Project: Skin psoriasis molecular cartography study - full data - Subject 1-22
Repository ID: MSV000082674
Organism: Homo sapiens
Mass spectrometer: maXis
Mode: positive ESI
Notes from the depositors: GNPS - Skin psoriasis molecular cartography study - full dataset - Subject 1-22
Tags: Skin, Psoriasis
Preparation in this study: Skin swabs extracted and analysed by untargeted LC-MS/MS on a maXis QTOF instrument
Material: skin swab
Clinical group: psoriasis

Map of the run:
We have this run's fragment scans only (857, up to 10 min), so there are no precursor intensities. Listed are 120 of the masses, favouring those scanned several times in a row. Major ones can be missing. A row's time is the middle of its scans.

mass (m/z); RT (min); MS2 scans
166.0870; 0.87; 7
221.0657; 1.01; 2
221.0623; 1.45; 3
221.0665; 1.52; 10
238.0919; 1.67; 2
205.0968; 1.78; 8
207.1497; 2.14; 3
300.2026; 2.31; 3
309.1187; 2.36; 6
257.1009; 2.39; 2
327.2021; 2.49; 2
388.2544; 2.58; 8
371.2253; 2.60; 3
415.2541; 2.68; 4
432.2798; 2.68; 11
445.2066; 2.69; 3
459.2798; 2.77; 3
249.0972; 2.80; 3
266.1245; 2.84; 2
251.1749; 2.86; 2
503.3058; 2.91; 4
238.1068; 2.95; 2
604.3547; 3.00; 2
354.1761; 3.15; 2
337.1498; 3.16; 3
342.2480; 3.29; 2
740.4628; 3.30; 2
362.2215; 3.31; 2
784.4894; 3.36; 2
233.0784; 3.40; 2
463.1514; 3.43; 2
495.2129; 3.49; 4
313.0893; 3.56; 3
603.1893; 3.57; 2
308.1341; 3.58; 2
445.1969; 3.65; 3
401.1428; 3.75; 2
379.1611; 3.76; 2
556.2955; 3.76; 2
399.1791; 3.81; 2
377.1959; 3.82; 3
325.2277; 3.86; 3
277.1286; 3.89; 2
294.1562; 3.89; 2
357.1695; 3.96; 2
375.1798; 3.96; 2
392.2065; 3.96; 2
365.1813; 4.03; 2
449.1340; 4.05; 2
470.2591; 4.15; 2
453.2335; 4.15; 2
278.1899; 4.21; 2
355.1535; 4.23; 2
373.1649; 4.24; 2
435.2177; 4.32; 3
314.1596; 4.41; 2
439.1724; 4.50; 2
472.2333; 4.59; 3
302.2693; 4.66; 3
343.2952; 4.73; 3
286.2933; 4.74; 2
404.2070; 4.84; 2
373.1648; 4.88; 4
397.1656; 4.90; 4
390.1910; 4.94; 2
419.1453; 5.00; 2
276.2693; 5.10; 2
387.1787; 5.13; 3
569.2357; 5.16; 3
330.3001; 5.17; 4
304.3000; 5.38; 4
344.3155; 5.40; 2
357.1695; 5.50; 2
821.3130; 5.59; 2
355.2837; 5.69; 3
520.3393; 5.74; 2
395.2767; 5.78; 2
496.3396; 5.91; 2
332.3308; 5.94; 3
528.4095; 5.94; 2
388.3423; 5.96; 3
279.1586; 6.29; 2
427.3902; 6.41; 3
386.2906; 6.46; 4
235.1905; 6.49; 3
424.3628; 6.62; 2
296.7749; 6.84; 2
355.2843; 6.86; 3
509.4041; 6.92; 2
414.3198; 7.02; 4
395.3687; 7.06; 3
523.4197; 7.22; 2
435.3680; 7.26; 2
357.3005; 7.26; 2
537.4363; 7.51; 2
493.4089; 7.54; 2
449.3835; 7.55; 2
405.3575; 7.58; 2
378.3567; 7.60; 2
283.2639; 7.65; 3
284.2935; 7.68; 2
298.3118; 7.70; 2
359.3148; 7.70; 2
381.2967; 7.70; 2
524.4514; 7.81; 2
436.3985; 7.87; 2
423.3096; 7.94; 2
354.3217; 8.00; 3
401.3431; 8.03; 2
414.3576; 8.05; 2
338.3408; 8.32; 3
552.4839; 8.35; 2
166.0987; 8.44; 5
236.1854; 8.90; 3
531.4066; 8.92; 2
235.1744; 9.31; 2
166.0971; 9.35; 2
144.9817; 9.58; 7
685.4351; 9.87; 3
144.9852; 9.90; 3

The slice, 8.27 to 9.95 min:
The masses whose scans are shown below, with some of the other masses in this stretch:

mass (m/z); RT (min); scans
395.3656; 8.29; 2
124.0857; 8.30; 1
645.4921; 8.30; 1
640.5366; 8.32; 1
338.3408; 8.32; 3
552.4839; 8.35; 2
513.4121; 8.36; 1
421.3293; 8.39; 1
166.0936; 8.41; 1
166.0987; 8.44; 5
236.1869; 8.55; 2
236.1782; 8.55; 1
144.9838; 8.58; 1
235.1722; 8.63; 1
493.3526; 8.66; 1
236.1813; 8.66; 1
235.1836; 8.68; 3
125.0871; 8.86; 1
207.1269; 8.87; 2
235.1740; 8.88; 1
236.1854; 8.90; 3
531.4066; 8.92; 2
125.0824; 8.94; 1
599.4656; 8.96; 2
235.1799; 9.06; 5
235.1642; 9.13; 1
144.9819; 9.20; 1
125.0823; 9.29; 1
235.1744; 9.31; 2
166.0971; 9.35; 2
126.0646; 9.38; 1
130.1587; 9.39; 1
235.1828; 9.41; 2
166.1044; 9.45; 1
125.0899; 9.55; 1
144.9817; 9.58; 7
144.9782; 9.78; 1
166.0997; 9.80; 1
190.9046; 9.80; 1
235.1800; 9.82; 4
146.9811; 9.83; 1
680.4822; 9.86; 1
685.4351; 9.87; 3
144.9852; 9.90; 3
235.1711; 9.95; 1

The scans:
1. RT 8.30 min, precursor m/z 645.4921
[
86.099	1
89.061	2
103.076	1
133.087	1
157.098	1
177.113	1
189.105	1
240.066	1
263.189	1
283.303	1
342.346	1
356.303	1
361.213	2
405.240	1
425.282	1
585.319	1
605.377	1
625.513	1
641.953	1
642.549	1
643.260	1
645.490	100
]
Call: Tentative composition C34H70NaO9+. This ion alone may not settle the call.

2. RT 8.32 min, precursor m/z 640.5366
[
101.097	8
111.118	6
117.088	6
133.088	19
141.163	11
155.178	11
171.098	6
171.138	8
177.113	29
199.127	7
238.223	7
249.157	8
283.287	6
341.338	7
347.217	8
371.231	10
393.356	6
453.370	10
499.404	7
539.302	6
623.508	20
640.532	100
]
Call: Tentative composition C34H74NO9+.

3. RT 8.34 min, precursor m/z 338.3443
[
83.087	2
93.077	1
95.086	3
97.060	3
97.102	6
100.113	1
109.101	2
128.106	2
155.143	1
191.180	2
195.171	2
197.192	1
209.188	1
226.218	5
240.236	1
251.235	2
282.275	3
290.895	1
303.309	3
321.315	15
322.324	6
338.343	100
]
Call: Ion C22H44NO+, likely [M+H]+ of C22H43NO; structure open. This scan alone may not settle the call. (p = 0.81).
Fragment ions: m/z 95.086 C7H11+; m/z 97.102 C7H13+; m/z 100.113 C6H14N+; m/z 109.101 C8H13+; m/z 128.106 C7H14NO+; m/z 155.143 C10H19O+; m/z 209.188 C14H25O+; m/z 226.218 C14H28NO+; m/z 321.315 C22H41O+ loss of NH3; m/z 338.343 C22H44NO+ precursor

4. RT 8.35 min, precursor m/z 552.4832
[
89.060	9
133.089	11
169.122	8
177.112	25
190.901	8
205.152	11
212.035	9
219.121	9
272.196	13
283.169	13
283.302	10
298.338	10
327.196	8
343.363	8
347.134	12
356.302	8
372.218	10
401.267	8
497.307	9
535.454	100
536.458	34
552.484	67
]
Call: Tentative composition C30H66NO7+. (p = 0.56).
Candidates for C30H62O7 [M+NH4]+, with the chance of each: CCCCCCCCCCCCCCCCCCOCCOCCOCCOCCOCCOCCO: 32%; CCCCCCCCCCOCCOCCOCCOCCOCCOCCOCCCCCCCC: 3%; none of these: 65%
Fragment ions: m/z 169.122 C10H17O2+; m/z 535.454 C30H63O7+ loss of NH3; m/z 552.484 C30H66NO7+ precursor

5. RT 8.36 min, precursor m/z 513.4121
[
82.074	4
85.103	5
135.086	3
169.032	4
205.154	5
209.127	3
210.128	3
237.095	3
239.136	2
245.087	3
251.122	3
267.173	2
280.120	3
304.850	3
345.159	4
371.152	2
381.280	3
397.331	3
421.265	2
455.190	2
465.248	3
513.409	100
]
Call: Composition C28H58NaO6+; not identified further. This ion alone may not settle the call.

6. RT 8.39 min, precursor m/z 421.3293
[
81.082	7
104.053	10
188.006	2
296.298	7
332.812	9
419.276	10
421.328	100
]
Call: Tentative composition C26H45O4+. This scan alone may not settle the call.

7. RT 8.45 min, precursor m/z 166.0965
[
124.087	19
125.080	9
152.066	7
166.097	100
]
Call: Ion C8H12N3O+, likely [M+H]+ of C8H11N3O; structure open. This scan alone may not settle the call. (p = 0.77).
Candidates for C8H11N3O [M+H]+, with the chance of each: N-(2,5-dimethylpyrimidin-4-yl)acetamide, CC(=O)Nc1nc(C)ncc1C (in silico): 6%; N-(2,6-dimethylpyrimidin-4-yl)acetamide, CC(=O)Nc1cc(C)nc(C)n1 (in silico): 4%; N-(4,6-dimethylpyrimidin-2-yl)acetamide, CC(=O)Nc1nc(C)cc(C)n1: 4%; none of these: 86%
Fragment ions: m/z 124.087 C6H10N3+ loss of C2H2O; m/z 166.097 C8H12N3O+ precursor

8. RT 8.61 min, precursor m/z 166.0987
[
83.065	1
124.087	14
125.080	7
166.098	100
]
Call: Tentative composition C8H12N3O+. This scan alone may not settle the call. (p = 0.52).
Candidates for C8H11N3O [M+H]+, with the chance of each: N-(4,6-dimethylpyrimidin-2-yl)acetamide, CC(=O)Nc1nc(C)cc(C)n1: 16%; none of these: 84%
Fragment ions: m/z 124.087 C6H10N3+ loss of C2H2O; m/z 166.098 C8H12N3O+ precursor

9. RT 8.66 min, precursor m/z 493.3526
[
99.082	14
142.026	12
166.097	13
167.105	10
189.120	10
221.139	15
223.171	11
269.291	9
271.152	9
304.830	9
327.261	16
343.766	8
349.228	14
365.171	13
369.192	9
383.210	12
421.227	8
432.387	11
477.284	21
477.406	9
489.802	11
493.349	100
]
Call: Tentative composition C27H50NaO6+. This scan alone may not settle the call.

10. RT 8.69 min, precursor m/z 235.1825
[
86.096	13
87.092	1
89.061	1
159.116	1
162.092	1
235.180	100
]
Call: Small ions: 87.092 C4H11N2+, 86.096 C5H12N+. Often a marker: 86.096 (leucine or isoleucine immonium); isomers are possible. No formula scored well. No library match.

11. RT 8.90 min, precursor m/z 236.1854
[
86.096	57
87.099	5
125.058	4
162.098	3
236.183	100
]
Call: Ion C14H23N2O+, likely [M+H]+ of C14H22N2O; structure open. The selected precursor is its M+1 isotope peak. (p = 0.87)

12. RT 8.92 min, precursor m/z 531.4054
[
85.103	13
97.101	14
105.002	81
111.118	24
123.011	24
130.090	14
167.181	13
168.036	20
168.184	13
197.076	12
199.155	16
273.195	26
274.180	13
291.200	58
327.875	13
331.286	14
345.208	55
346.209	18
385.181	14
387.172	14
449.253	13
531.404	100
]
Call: Composition C30H59O5S+; not identified further.

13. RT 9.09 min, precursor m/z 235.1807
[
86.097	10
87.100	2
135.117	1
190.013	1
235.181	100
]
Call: Ion C14H23N2O+, likely [M+H]+ of C14H22N2O; structure open. (p = 0.81).
Fragment ions: m/z 86.097 C5H12N+; m/z 135.117 C10H15+; m/z 235.181 C14H23N2O+ precursor

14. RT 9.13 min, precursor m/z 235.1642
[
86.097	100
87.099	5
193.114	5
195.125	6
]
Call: Tentative composition C10H23N2O4+. (p = 0.54).
Fragment ions: m/z 86.097 C5H12N+

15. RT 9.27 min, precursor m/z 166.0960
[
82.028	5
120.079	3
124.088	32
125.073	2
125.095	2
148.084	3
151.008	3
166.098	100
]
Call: Ion C8H12N3O+, likely [M+H]+ of C8H11N3O; structure open. (p = 0.83).
Fragment ions: m/z 82.028 C4H4NO+ loss of C4H8N2; m/z 124.088 C6H10N3+ loss of C2H2O; m/z 166.098 C8H12N3O+ precursor

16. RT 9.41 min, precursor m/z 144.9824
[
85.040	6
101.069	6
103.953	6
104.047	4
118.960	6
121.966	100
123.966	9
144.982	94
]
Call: Reads as inorganic or metal-containing ion. (p = 0.80)

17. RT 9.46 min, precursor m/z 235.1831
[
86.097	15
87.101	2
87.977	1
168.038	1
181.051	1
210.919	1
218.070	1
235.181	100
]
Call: Ion C14H23N2O+, likely [M+H]+ of C14H22N2O; structure open. (p = 0.80).
Fragment ions: m/z 86.097 C5H12N+; m/z 235.181 C14H23N2O+ precursor

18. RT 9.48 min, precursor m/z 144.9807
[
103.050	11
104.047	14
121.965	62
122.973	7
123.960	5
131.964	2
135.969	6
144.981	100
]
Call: Tentative composition C2H7ClO3P+. This scan alone may not settle the call.

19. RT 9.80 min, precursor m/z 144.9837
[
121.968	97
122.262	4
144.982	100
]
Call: Tentative composition C5H2N2NaS+. This scan alone may not settle the call.

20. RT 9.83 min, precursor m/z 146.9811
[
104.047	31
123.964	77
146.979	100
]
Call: Reads as inorganic or metal-containing ion. (p = 0.80)

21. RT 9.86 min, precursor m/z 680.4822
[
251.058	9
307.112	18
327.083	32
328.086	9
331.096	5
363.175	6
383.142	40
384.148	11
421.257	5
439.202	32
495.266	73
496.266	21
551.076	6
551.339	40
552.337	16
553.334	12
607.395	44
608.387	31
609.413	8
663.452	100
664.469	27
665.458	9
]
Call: Tentative composition C42H67NO4P+. This scan alone may not settle the call. (p = 0.73).
Fragment ions: m/z 363.175 C27H23O+; m/z 383.142 C22H24O4P+; m/z 439.202 C26H32O4P+; m/z 495.266 C30H40O4P+; m/z 552.337 C34H49O4P+•; m/z 553.334 C33H48NO4P+•; m/z 607.395 C38H56O4P+ loss of C4H11N; m/z 608.387 C37H55NO4P+ loss of C5H12; m/z 663.452 C42H64O4P+ loss of NH3

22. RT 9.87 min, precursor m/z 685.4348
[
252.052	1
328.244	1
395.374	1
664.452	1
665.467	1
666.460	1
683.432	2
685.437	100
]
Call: Tentative composition C42H63NaO4P+. This ion alone may not settle the call.

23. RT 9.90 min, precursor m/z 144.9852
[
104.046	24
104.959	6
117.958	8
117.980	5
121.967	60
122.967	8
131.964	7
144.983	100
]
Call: Reads as inorganic or metal-containing ion. This scan alone may not settle the call. (p = 0.59)

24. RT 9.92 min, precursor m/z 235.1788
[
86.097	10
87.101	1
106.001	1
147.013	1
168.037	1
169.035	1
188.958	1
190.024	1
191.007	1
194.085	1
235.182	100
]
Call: Ion C14H23N2O+, likely [M+H]+ of C14H22N2O; structure open. This scan alone may not settle the call. (p = 0.91).
Fragment ions: m/z 86.097 C5H12N+; m/z 235.182 C14H23N2O+ precursor

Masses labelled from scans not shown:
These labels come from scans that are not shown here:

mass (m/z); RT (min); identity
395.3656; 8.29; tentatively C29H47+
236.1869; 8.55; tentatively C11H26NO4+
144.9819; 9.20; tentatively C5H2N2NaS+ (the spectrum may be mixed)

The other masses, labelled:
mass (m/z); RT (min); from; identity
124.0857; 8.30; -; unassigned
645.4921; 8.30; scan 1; tentatively C34H70NaO9+
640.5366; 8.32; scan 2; tentatively C34H74NO9+
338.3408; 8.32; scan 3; probably C22H43NO [M+H]+
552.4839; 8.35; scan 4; tentatively C30H66NO7+
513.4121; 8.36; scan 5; probably C28H58NaO6+
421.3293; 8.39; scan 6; tentatively C26H45O4+
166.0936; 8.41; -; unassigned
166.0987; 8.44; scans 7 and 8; probably C8H11N3O [M+H]+
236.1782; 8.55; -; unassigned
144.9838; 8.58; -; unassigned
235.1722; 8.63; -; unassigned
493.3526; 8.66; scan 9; tentatively C27H50NaO6+
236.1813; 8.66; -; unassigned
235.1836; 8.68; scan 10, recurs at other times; unassigned (perhaps background, or a peak's tail)
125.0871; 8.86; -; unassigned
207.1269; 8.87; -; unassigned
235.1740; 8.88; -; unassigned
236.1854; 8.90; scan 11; perhaps an isotope peak of C14H23N2O+
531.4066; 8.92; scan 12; probably C30H59O5S+
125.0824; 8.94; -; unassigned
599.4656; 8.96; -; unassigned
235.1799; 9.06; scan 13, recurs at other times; probably C14H22N2O [M+H]+ (perhaps background, or a peak's tail)
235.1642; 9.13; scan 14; tentatively C10H23N2O4+
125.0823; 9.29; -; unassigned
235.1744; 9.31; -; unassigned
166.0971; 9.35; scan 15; probably C8H11N3O [M+H]+
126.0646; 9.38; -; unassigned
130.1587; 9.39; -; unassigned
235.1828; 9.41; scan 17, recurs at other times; probably C14H22N2O [M+H]+ (perhaps background, or a peak's tail)
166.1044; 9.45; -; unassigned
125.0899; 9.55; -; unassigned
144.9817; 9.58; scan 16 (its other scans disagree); probably an inorganic or metal-containing ion
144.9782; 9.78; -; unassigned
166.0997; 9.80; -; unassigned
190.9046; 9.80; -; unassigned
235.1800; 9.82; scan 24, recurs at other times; probably C14H22N2O [M+H]+ (perhaps background, or a peak's tail)
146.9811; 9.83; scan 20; probably an inorganic or metal-containing ion
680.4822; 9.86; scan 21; tentatively C42H67NO4P+
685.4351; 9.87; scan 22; tentatively C42H63NaO4P+
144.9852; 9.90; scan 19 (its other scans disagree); tentatively C5H2N2NaS+
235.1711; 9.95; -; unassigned